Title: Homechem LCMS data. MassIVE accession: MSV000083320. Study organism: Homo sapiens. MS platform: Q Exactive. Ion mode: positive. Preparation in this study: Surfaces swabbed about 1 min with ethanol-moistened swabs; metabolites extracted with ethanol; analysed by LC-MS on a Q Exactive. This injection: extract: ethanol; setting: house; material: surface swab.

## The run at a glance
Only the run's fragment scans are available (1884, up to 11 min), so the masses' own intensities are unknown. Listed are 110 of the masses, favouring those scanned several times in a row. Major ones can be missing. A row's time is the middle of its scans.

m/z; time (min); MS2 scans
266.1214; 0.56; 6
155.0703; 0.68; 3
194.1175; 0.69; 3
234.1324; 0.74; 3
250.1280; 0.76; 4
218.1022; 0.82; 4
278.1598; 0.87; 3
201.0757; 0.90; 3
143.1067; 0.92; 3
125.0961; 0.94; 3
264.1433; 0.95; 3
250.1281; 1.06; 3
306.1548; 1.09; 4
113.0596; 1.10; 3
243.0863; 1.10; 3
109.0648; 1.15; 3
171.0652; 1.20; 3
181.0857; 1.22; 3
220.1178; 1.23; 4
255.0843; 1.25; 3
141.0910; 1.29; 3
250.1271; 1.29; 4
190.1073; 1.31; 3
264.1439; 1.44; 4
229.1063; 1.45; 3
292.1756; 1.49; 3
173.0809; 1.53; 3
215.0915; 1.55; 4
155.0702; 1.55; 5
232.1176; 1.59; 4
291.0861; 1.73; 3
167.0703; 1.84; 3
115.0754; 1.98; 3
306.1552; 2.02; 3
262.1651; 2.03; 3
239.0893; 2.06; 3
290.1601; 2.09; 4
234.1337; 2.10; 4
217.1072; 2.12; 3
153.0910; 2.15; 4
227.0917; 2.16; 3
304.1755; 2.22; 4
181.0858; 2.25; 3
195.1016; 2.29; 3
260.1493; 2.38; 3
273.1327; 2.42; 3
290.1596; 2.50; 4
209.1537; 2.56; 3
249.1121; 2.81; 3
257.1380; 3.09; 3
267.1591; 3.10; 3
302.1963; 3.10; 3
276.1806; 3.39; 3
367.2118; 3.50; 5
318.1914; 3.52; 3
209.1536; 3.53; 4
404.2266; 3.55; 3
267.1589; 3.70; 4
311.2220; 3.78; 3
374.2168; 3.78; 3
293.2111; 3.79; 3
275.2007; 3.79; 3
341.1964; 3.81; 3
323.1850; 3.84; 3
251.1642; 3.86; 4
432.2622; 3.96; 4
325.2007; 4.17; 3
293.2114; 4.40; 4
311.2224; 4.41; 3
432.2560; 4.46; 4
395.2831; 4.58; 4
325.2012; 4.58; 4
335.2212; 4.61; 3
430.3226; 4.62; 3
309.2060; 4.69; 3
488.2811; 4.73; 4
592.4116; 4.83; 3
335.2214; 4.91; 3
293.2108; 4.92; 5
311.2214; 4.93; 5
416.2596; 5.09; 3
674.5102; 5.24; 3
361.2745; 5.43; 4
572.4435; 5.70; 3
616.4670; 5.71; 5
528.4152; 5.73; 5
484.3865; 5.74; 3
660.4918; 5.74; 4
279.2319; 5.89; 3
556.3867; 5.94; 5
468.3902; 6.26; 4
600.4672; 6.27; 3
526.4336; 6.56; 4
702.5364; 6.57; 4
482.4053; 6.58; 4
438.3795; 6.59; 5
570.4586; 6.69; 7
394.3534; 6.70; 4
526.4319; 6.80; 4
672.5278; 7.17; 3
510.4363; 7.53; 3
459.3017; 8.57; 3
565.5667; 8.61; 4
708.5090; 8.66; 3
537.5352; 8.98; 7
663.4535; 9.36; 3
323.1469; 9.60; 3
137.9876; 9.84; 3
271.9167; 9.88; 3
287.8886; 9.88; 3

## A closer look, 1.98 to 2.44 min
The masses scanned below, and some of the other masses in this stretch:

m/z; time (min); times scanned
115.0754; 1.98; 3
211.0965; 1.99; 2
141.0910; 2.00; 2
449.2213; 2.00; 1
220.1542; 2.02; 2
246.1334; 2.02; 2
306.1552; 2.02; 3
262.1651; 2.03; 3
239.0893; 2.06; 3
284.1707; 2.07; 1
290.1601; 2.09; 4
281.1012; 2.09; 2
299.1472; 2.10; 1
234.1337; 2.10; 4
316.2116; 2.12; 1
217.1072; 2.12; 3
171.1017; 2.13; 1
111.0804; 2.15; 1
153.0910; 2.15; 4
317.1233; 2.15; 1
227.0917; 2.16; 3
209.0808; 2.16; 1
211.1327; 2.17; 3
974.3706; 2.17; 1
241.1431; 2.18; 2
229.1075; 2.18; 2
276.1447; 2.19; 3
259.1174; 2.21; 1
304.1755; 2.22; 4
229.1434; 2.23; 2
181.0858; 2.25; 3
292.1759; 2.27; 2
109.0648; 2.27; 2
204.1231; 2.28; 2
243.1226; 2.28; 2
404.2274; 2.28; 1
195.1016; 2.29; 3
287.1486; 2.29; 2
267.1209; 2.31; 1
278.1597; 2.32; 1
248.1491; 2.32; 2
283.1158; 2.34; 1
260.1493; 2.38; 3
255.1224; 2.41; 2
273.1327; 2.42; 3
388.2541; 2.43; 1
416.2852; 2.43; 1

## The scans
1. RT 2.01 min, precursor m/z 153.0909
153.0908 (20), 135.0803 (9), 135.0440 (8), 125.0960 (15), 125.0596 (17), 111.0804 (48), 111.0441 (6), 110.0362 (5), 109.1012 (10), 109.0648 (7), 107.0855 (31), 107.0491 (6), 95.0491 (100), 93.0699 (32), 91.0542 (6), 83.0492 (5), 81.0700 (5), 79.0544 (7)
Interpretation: Ion formula C9H13O2+; adduct and structure open. Confidence 1.00.
Annotated peaks: 79.0544 = C6H7+ (C3H6O2 lost); 81.0700 = C6H9+ (C3H4O2 lost); 83.0492 = C5H7O+ (C4H6O lost); 91.0542 = C7H7+ (C2H6O2 lost); 93.0699 = C7H9+ (C2H4O2 lost); 95.0491 = C6H7O+ (C3H6O lost); 107.0491 = C7H7O+ (C2H6O lost); 107.0855 = C8H11+ (CH2O2 lost); 109.0648 = C7H9O+ (C2H4O lost); 109.1012 = C8H13+ (CO2 lost); 111.0441 = C6H7O2+ (C3H6 lost); 111.0804 = C7H11O+ (C2H2O lost); 125.0596 = C7H9O2+ (C2H4 lost); 125.0960 = C8H13O+ (CO lost); 135.0803 = C9H11O+ (H2O lost); 153.0908 = C9H13O2+ precursor

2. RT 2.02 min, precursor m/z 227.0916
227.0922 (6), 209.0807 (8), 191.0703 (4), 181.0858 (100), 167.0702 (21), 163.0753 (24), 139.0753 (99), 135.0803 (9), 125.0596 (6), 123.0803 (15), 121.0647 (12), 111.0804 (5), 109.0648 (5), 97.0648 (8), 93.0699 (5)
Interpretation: Ion formula C11H15O5+; adduct and structure open. Confidence 1.00.
Annotated peaks: 93.0699 = C7H9+; 97.0648 = C6H9O+; 109.0648 = C7H9O+; 111.0804 = C7H11O+; 121.0647 = C8H9O+; 125.0596 = C7H9O2+; 135.0803 = C9H11O+ (C2H4O4 lost); 139.0753 = C8H11O2+ (C3H4O3 lost); 163.0753 = C10H11O2+ (CH2O2 + H2O lost); 167.0702 = C9H11O3+ (C2H4O2 lost); 181.0858 = C10H13O3+ (CH2O2 lost); 191.0703 = C11H11O3+ (2 H2O lost); 209.0807 = C11H13O4+ (H2O lost); 227.0922 = C11H15O5+ precursor

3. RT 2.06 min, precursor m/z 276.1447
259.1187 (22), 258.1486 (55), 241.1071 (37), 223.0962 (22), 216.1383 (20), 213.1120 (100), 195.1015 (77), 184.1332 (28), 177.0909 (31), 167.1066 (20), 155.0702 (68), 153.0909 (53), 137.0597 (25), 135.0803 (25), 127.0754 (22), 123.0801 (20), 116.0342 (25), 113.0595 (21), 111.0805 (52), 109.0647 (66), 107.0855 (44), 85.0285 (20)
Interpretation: Ion formula probably C12H22NO6+. Confidence 0.83.
Annotated peaks: 85.0285 = C4H5O2+; 107.0855 = C8H11+; 109.0647 = C7H9O+; 111.0805 = C7H11O+; 113.0595 = C6H9O2+; 116.0342 = C4H6NO3+; 127.0754 = C7H11O2+; 135.0803 = C9H11O+; 137.0597 = C8H9O2+; 153.0909 = C9H13O2+; 155.0702 = C8H11O3+; 167.1066 = C10H15O2+; 177.0909 = C11H13O2+; 184.1332 = C10H18NO2+ (C2H4O4 lost); 195.1015 = C11H15O3+; 213.1120 = C11H17O4+ (CH5NO2 lost); 223.0962 = C12H15O4+ (2 H2O + NH3 lost); 241.1071 = C12H17O5+ (H2O + NH3 lost)

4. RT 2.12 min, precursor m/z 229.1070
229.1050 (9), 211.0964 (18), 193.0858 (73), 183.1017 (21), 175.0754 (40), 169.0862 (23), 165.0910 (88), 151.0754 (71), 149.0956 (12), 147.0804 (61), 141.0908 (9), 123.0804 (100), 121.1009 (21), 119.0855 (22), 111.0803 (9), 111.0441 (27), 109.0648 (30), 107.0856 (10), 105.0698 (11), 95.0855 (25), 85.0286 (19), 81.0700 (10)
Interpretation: C11H17O5+; most likely C11H16O5 as [M+H]+. No structure assigned. Confidence 0.89.
Annotated peaks: 81.0700 = C6H9+; 85.0286 = C4H5O2+; 95.0855 = C7H11+; 105.0698 = C8H9+; 107.0856 = C8H11+; 109.0648 = C7H9O+; 111.0441 = C6H7O2+; 111.0803 = C7H11O+; 119.0855 = C9H11+; 141.0908 = C8H13O2+ (C3H4O3 lost); 147.0804 = C10H11O+; 149.0956 = C10H13O+ (CH4O4 lost); 151.0754 = C9H11O2+ (C2H6O3 lost); 165.0910 = C10H13O2+ (CH2O2 + H2O lost); 169.0862 = C9H13O3+ (C2H4O2 lost); 175.0754 = C11H11O2+ (3 H2O lost); 183.1017 = C10H15O3+ (CH2O2 lost); 193.0858 = C11H13O3+ (2 H2O lost); 211.0964 = C11H15O4+ (H2O lost); 229.1050 = C11H17O5+ precursor

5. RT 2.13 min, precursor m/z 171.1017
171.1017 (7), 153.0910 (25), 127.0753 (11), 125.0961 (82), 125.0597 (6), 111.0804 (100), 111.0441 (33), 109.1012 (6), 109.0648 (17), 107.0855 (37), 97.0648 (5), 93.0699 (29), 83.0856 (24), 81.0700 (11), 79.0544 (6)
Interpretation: Ion formula C9H15O3+; adduct and structure open. Confidence 1.00.
Annotated peaks: 79.0544 = C6H7+ (C3H8O3 lost); 81.0700 = C6H9+ (C3H6O3 lost); 83.0856 = C6H11+ (C3H4O3 lost); 93.0699 = C7H9+ (C2H6O3 lost); 97.0648 = C6H9O+ (C3H6O2 lost); 107.0855 = C8H11+ (CH2O2 + H2O lost); 109.0648 = C7H9O+ (C2H6O2 lost); 109.1012 = C8H13+ (CH2O3 lost); 111.0441 = C6H7O2+ (C3H8O lost); 111.0804 = C7H11O+ (C2H4O2 lost); 125.0597 = C7H9O2+ (C2H6O lost); 125.0961 = C8H13O+ (CH2O2 lost); 127.0753 = C7H11O2+ (C2H4O lost); 153.0910 = C9H13O2+ (H2O lost); 171.1017 = C9H15O3+ precursor

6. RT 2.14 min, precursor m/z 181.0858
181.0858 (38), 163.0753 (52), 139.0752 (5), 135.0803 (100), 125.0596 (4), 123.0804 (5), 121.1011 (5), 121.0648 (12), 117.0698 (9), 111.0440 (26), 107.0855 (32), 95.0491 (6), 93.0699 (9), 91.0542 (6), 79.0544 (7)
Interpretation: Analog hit: 3,4-dihydroxyphenylglycol | OCC(O)c1ccc(O)c(O)c1 | [M+H-H2O]+ | delta +28.0313 | +C2H4. Ion formula C10H13O3+. Treat the relationship as a lead only.
Annotated peaks: 79.0544 = C6H7+; 93.0699 = C7H9+ (C3H4O3 lost); 95.0491 = C6H7O+ (C4H6O2 lost); 107.0855 = C8H11+ (C2H2O3 lost); 111.0440 = C6H7O2+ (C4H6O lost); 121.0648 = C8H9O+ (C2H4O2 lost); 125.0596 = C7H9O2+ (C3H4O lost); 135.0803 = C9H11O+ (CH2O2 lost); 139.0752 = C8H11O2+ (C2H2O lost); 163.0753 = C10H11O2+ (H2O lost); 181.0858 = C10H13O3+ precursor

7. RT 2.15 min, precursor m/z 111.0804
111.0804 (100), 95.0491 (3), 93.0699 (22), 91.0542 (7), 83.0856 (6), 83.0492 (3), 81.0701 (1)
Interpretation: Ion formula C7H11O+; adduct and structure open. Confidence 1.00.
Annotated peaks: 81.0701 = C6H9+ (CH2O lost); 83.0492 = C5H7O+ (C2H4 lost); 83.0856 = C6H11+ (CO lost); 93.0699 = C7H9+ (H2O lost); 95.0491 = C6H7O+ (CH4 lost); 111.0804 = C7H11O+ precursor

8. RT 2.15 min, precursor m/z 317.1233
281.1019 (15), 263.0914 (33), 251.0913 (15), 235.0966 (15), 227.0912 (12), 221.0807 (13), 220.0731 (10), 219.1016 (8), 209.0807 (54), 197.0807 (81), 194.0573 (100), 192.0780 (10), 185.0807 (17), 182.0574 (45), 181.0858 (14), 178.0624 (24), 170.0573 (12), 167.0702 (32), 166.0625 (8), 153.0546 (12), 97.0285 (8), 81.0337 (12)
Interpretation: C14H21O8+; most likely C14H20O8 as [M+H]+. No structure assigned. Confidence 0.97.
Annotated peaks: 81.0337 = C5H5O+; 97.0285 = C5H5O2+; 153.0546 = C8H9O3+; 167.0702 = C9H11O3+; 170.0573 = C8H10O4+•; 178.0624 = C10H10O3+•; 181.0858 = C10H13O3+; 182.0574 = C9H10O4+•; 185.0807 = C9H13O4+; 194.0573 = C10H10O4+•; 197.0807 = C10H13O4+; 209.0807 = C11H13O4+; 219.1016 = C13H15O3+; 221.0807 = C12H13O4+; 227.0912 = C11H15O5+ (C3H6O3 lost); 235.0966 = C13H15O4+; 251.0913 = C13H15O5+; 263.0914 = C14H15O5+ (3 H2O lost); 281.1019 = C14H17O6+ (2 H2O lost)

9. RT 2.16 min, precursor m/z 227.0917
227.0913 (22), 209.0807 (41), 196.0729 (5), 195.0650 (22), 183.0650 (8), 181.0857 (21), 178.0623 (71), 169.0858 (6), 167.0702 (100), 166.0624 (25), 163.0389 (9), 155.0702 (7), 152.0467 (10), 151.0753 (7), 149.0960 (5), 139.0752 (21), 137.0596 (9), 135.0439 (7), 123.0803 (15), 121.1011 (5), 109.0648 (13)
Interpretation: Ion formula C11H15O5+; adduct and structure open. Confidence 1.00.
Annotated peaks: 109.0648 = C7H9O+; 135.0439 = C8H7O2+ (C3H8O3 lost); 137.0596 = C8H9O2+ (C3H6O3 lost); 139.0752 = C8H11O2+ (C3H4O3 lost); 149.0960 = C10H13O+ (CH2O4 lost); 151.0753 = C9H11O2+ (C2H4O3 lost); 155.0702 = C8H11O3+ (C3H4O2 lost); 163.0389 = C9H7O3+; 166.0624 = C9H10O3+•; 167.0702 = C9H11O3+ (C2H4O2 lost); 169.0858 = C9H13O3+ (C2H2O2 lost); 178.0623 = C10H10O3+•; 181.0857 = C10H13O3+ (CH2O2 lost); 183.0650 = C9H11O4+ (C2H4O lost); 195.0650 = C10H11O4+ (CH4O lost); 209.0807 = C11H13O4+ (H2O lost); 227.0913 = C11H15O5+ precursor

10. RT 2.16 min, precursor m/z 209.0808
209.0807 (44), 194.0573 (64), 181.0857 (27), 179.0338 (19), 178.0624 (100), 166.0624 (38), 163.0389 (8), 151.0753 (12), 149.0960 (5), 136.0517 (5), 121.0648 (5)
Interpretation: Ion formula C11H13O4+; adduct and structure open. Confidence 0.99.
Annotated peaks: 121.0648 = C8H9O+ (C3H4O3 lost); 151.0753 = C9H11O2+ (C2H2O2 lost); 163.0389 = C9H7O3+ (C2H6O lost); 166.0624 = C9H10O3+•; 178.0624 = C10H10O3+•; 179.0338 = C9H7O4+ (C2H6 lost); 181.0857 = C10H13O3+ (CO lost); 194.0573 = C10H10O4+•; 209.0807 = C11H13O4+ precursor

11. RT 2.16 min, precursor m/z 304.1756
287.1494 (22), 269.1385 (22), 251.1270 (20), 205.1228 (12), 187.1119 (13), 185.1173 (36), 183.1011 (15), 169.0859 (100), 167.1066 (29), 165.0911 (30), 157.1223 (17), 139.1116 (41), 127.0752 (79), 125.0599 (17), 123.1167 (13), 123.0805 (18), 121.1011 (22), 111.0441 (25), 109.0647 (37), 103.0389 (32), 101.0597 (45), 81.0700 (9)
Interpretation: C14H26NO6+; most likely C14H22O6 as [M+NH4]+. No structure assigned. Confidence 0.99.
Annotated peaks: 81.0700 = C6H9+; 101.0597 = C5H9O2+; 103.0389 = C4H7O3+; 109.0647 = C7H9O+; 111.0441 = C6H7O2+; 123.1167 = C9H15+; 125.0599 = C7H9O2+; 127.0752 = C7H11O2+; 139.1116 = C9H15O+; 157.1223 = C9H17O2+; 165.0911 = C10H13O2+; 167.1066 = C10H15O2+; 169.0859 = C9H13O3+; 183.1011 = C10H15O3+; 185.1173 = C10H17O3+; 187.1119 = C13H15O+; 205.1228 = C13H17O2+; 251.1270 = C14H19O4+ (2 H2O + NH3 lost); 269.1385 = C14H21O5+ (H2O + NH3 lost); 287.1494 = C14H23O6+ (NH3 lost)

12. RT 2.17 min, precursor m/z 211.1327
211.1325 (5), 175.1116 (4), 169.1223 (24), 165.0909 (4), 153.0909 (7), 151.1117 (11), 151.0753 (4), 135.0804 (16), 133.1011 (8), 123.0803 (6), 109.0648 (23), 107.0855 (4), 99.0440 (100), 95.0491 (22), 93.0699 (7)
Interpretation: Ion formula C12H19O3+; adduct and structure open. Confidence 1.00.
Annotated peaks: 93.0699 = C7H9+; 95.0491 = C6H7O+; 99.0440 = C5H7O2+; 107.0855 = C8H11+; 109.0648 = C7H9O+; 133.1011 = C10H13+ (C2H6O3 lost); 135.0804 = C9H11O+ (C3H8O2 lost); 151.0753 = C9H11O2+ (C3H8O lost); 151.1117 = C10H15O+ (C2H4O2 lost); 153.0909 = C9H13O2+ (C3H6O lost); 165.0909 = C10H13O2+ (C2H6O lost); 169.1223 = C10H17O2+ (C2H2O lost); 175.1116 = C12H15O+ (2 H2O lost); 211.1325 = C12H19O3+ precursor

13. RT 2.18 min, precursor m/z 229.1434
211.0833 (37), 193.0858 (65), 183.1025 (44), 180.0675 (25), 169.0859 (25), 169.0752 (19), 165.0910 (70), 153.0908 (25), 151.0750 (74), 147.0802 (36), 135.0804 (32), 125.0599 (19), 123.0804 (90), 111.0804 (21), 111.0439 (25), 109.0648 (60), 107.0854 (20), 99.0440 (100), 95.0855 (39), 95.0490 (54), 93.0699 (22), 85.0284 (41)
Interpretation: C12H21O4+; most likely C12H20O4 as [M+H]+. No structure assigned. Confidence 0.93.
Annotated peaks: 85.0284 = C4H5O2+; 93.0699 = C7H9+; 95.0490 = C6H7O+; 95.0855 = C7H11+; 99.0440 = C5H7O2+; 107.0854 = C8H11+; 109.0648 = C7H9O+; 111.0439 = C6H7O2+; 111.0804 = C7H11O+; 125.0599 = C7H9O2+; 135.0804 = C9H11O+; 147.0802 = C10H11O+; 151.0750 = C9H11O2+; 153.0908 = C9H13O2+ (C3H8O2 lost); 165.0910 = C10H13O2+; 169.0859 = C9H13O3+ (C3H8O lost); 183.1025 = C10H15O3+ (C2H6O lost)

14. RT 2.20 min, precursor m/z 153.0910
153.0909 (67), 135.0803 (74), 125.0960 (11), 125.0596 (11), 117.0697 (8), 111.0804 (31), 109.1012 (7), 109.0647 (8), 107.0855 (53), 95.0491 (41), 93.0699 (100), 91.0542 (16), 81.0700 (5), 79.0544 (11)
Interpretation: Ion formula C9H13O2+; adduct and structure open. Confidence 1.00.
Annotated peaks: 79.0544 = C6H7+ (C3H6O2 lost); 81.0700 = C6H9+ (C3H4O2 lost); 91.0542 = C7H7+ (C2H6O2 lost); 93.0699 = C7H9+ (C2H4O2 lost); 95.0491 = C6H7O+ (C3H6O lost); 107.0855 = C8H11+ (CH2O2 lost); 109.0647 = C7H9O+ (C2H4O lost); 109.1012 = C8H13+ (CO2 lost); 111.0804 = C7H11O+ (C2H2O lost); 117.0697 = C9H9+ (2 H2O lost); 125.0596 = C7H9O2+ (C2H4 lost); 125.0960 = C8H13O+ (CO lost); 135.0803 = C9H11O+ (H2O lost); 153.0909 = C9H13O2+ precursor

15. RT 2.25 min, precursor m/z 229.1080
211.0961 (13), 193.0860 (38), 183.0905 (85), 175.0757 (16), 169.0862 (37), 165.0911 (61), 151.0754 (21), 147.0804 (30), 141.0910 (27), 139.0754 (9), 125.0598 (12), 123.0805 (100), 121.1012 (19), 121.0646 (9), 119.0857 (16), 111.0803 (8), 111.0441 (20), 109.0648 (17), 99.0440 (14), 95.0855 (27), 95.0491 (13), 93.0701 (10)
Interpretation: C11H17O5+; most likely C11H16O5 as [M+H]+. No structure assigned. Confidence 0.86.
Annotated peaks: 93.0701 = C7H9+; 95.0491 = C6H7O+; 95.0855 = C7H11+; 99.0440 = C5H7O2+; 109.0648 = C7H9O+; 111.0441 = C6H7O2+; 111.0803 = C7H11O+; 119.0857 = C9H11+; 121.0646 = C8H9O+; 125.0598 = C7H9O2+; 139.0754 = C8H11O2+ (C3H6O3 lost); 141.0910 = C8H13O2+ (C3H4O3 lost); 147.0804 = C10H11O+; 151.0754 = C9H11O2+ (C2H6O3 lost); 165.0911 = C10H13O2+ (CH2O2 + H2O lost); 169.0862 = C9H13O3+ (C2H4O2 lost); 175.0757 = C11H11O2+ (3 H2O lost); 193.0860 = C11H13O3+ (2 H2O lost); 211.0961 = C11H15O4+ (H2O lost)

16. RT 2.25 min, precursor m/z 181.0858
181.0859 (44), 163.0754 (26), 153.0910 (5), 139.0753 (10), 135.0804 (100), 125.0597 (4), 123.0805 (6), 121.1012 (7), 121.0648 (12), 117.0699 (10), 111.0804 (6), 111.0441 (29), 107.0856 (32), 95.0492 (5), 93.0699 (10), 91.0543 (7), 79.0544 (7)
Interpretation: Ion formula C10H13O3+; adduct and structure open. Confidence 1.00.
Annotated peaks: 79.0544 = C6H7+; 91.0543 = C7H7+ (C3H6O3 lost); 93.0699 = C7H9+ (C3H4O3 lost); 95.0492 = C6H7O+ (C4H6O2 lost); 107.0856 = C8H11+ (C2H2O3 lost); 111.0441 = C6H7O2+ (C4H6O lost); 111.0804 = C7H11O+ (C3H2O2 lost); 117.0699 = C9H9+ (CH2O2 + H2O lost); 121.0648 = C8H9O+ (C2H4O2 lost); 125.0597 = C7H9O2+ (C3H4O lost); 135.0804 = C9H11O+ (CH2O2 lost); 139.0753 = C8H11O2+ (C2H2O lost); 153.0910 = C9H13O2+ (CO lost); 163.0754 = C10H11O2+ (H2O lost); 181.0859 = C10H13O3+ precursor

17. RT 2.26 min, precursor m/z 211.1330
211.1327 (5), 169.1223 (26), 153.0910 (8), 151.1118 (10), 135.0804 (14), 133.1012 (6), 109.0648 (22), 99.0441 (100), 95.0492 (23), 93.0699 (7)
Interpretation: Comes out with scan 13, and the two masses fit one molecule, C12H20O4, as [M+H]+ there and [M+H-H2O]+ here. The ion is then C12H19O3+.
Annotated peaks: 93.0699 = C7H9+; 95.0492 = C6H7O+; 99.0441 = C5H7O2+; 109.0648 = C7H9O+; 133.1012 = C10H13+ (C2H6O3 lost); 135.0804 = C9H11O+ (C3H8O2 lost); 151.1118 = C10H15O+ (C2H4O2 lost); 153.0910 = C9H13O2+ (C3H6O lost); 169.1223 = C10H17O2+ (C2H2O lost); 211.1327 = C12H19O3+ precursor

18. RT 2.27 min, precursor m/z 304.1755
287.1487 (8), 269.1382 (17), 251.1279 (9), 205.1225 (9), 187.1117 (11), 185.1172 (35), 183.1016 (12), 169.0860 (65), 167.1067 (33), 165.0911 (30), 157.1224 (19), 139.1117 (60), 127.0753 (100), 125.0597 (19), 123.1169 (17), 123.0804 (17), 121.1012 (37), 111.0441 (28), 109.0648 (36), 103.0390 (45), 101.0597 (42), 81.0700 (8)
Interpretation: C14H26NO6+; most likely C14H22O6 as [M+NH4]+. No structure assigned. Confidence 0.99.
Annotated peaks: 81.0700 = C6H9+; 101.0597 = C5H9O2+; 103.0390 = C4H7O3+; 109.0648 = C7H9O+; 111.0441 = C6H7O2+; 123.1169 = C9H15+; 125.0597 = C7H9O2+; 127.0753 = C7H11O2+; 139.1117 = C9H15O+; 157.1224 = C9H17O2+; 165.0911 = C10H13O2+; 167.1067 = C10H15O2+; 169.0860 = C9H13O3+; 183.1016 = C10H15O3+; 185.1172 = C10H17O3+; 187.1117 = C13H15O+; 205.1225 = C13H17O2+; 251.1279 = C14H19O4+ (2 H2O + NH3 lost); 269.1382 = C14H21O5+ (H2O + NH3 lost); 287.1487 = C14H23O6+ (NH3 lost)

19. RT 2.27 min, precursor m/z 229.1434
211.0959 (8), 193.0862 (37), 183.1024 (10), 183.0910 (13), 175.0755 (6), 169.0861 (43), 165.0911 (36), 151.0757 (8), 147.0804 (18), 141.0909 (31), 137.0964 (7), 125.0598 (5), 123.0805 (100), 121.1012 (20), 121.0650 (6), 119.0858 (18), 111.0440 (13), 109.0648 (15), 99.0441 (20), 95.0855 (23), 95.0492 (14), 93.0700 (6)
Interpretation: C12H21O4+; most likely C12H20O4 as [M+H]+. No structure assigned. Confidence 0.94.
Annotated peaks: 93.0700 = C7H9+; 95.0492 = C6H7O+; 95.0855 = C7H11+; 99.0441 = C5H7O2+; 109.0648 = C7H9O+; 111.0440 = C6H7O2+; 119.0858 = C9H11+; 121.0650 = C8H9O+; 125.0598 = C7H9O2+; 137.0964 = C9H13O+ (C3H8O3 lost); 141.0909 = C8H13O2+ (C4H8O2 lost); 147.0804 = C10H11O+; 151.0757 = C9H11O2+; 165.0911 = C10H13O2+; 169.0861 = C9H13O3+ (C3H8O lost); 183.1024 = C10H15O3+ (C2H6O lost)

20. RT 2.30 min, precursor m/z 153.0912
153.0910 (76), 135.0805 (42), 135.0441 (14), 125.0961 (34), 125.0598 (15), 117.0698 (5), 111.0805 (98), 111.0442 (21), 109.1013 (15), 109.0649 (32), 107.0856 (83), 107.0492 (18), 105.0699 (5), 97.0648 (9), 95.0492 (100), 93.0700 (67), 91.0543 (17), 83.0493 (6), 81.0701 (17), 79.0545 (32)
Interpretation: Ion formula C9H13O2+; adduct and structure open. Confidence 1.00.
Annotated peaks: 79.0545 = C6H7+ (C3H6O2 lost); 81.0701 = C6H9+ (C3H4O2 lost); 83.0493 = C5H7O+ (C4H6O lost); 91.0543 = C7H7+ (C2H6O2 lost); 93.0700 = C7H9+ (C2H4O2 lost); 95.0492 = C6H7O+ (C3H6O lost); 97.0648 = C6H9O+ (C3H4O lost); 105.0699 = C8H9+ (CH4O2 lost); 107.0492 = C7H7O+ (C2H6O lost); 107.0856 = C8H11+ (CH2O2 lost); 109.0649 = C7H9O+ (C2H4O lost); 109.1013 = C8H13+ (CO2 lost); 111.0442 = C6H7O2+ (C3H6 lost); 111.0805 = C7H11O+ (C2H2O lost); 117.0698 = C9H9+ (2 H2O lost); 125.0598 = C7H9O2+ (C2H4 lost); 125.0961 = C8H13O+ (CO lost); 135.0805 = C9H11O+ (H2O lost); 153.0910 = C9H13O2+ precursor

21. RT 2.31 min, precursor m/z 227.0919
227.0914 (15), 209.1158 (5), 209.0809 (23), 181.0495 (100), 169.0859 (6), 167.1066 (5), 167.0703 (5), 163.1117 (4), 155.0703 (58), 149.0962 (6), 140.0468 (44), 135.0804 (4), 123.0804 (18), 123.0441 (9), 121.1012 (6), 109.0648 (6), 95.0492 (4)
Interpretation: Tentatively COc1cc(C(=O)CCO)cc(OC)c1O or a related isomer (C11H14O5, [M+H]+). Confidence 0.50.
Chance of each structure for C11H14O5 [M+H]+: COc1cc(C(=O)CCO)cc(OC)c1O 40%; other 60%
Annotated peaks: 95.0492 = C6H7O+; 109.0648 = C7H9O+; 123.0441 = C7H7O2+; 135.0804 = C9H11O+ (C2H4O4 lost); 140.0468 = C7H8O3+•; 149.0962 = C10H13O+ (CH2O4 lost); 155.0703 = C8H11O3+ (C3H4O2 lost); 167.0703 = C9H11O3+ (C2H4O2 lost); 169.0859 = C9H13O3+ (C2H2O2 lost); 181.0495 = C9H9O4+ (C2H6O lost); 209.0809 = C11H13O4+ (H2O lost); 227.0914 = C11H15O5+ precursor

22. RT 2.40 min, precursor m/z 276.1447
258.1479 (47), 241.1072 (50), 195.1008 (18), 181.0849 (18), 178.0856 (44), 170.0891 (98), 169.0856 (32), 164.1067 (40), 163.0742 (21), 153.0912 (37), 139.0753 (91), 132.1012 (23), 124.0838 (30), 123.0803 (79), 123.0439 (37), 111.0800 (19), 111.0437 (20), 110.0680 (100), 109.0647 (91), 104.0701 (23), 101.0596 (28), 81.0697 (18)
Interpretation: Ion formula C12H22NO6+; adduct and structure open. Confidence 0.93.
Annotated peaks: 81.0697 = C6H9+; 101.0596 = C5H9O2+; 109.0647 = C7H9O+; 111.0437 = C6H7O2+; 111.0800 = C7H11O+; 123.0439 = C7H7O2+; 139.0753 = C8H11O2+; 153.0912 = C9H13O2+; 164.1067 = C10H14NO+; 169.0856 = C9H13O3+; 178.0856 = C10H12NO2+; 181.0849 = C10H13O3+; 195.1008 = C11H15O3+; 241.1072 = C12H17O5+ (H2O + NH3 lost)

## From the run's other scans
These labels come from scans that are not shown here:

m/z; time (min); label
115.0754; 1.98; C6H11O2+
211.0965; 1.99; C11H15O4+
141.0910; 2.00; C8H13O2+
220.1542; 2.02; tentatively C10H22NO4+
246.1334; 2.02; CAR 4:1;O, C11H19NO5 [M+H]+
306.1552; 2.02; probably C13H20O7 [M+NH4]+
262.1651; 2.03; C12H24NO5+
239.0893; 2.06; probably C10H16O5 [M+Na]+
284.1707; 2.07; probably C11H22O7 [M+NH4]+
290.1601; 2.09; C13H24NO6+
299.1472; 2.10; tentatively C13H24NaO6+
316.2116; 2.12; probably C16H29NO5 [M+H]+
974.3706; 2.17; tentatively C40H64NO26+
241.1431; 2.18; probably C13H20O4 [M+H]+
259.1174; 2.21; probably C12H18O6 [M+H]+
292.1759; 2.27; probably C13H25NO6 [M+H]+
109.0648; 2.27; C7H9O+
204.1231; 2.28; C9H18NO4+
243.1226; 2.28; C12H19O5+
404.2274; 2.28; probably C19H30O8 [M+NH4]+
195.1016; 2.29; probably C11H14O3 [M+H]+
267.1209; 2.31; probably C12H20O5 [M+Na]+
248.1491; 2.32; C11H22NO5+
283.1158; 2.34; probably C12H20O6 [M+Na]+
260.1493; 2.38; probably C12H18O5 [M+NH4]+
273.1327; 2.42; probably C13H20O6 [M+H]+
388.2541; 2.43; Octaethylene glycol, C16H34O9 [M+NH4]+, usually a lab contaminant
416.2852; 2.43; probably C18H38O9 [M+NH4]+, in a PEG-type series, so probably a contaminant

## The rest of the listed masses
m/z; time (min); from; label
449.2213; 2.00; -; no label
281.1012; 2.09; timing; probably [M+H-2H2O]+ of the molecule that gives 317.1233 (C14H20O8)
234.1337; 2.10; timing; probably [M+NH4]+ of the molecule that gives 239.0893 (C10H16O5)
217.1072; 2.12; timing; probably [M+H]+ of the molecule that gives 239.0893 (C10H16O5)
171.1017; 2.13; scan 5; C9H15O3+
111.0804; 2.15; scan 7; C7H11O+
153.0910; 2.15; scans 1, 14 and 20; C9H13O2+
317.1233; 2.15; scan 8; probably C14H20O8 [M+H]+
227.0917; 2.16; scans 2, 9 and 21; tentatively COc1cc(C(=O)CCO)cc(OC)c1O or an isomer, C11H14O5 [M+H]+
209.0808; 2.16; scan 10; C11H13O4+
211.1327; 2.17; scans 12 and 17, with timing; probably [M+H-H2O]+ of the molecule that gives 229.1434 (C12H20O4)
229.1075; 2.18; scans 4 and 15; probably C11H16O5 [M+H]+
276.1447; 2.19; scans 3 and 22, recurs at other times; tentatively C12H22NO6+ (perhaps background, or a peak's tail)
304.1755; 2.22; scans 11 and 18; probably C14H22O6 [M+NH4]+
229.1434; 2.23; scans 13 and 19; probably C12H20O4 [M+H]+
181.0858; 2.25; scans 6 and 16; C10H13O3+
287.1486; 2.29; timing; probably [M+H]+ of the molecule that gives 304.1755 (C14H22O6)
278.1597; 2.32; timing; probably [M+NH4]+ of the molecule that gives 283.1158 (C12H20O6)
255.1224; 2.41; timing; probably [M+H-H2O]+ of the molecule that gives 273.1327 (C13H20O6)

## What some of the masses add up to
- At 2.06 min, 3 masses probably come from one molecule, C10H16O5: 239.0893 [M+Na]+, 217.1072 [M+H]+ and 234.1337 [M+NH4]+.
- At 2.15 min, 2 masses probably come from one molecule, C14H20O8: 317.1233 [M+H]+ and 281.1012 [M+H-2H2O]+.
- At 2.22 min, 2 masses probably come from one molecule, C14H22O6: 304.1755 [M+NH4]+ and 287.1486 [M+H]+.
- At 2.23 min, 2 masses probably come from one molecule, C12H20O4: 229.1434 [M+H]+ and 211.1327 [M+H-H2O]+.
- At 2.34 min, 2 masses probably come from one molecule, C12H20O6: 283.1158 [M+Na]+ and 278.1597 [M+NH4]+.
- At 2.42 min, 2 masses probably come from one molecule, C13H20O6: 273.1327 [M+H]+ and 255.1224 [M+H-H2O]+.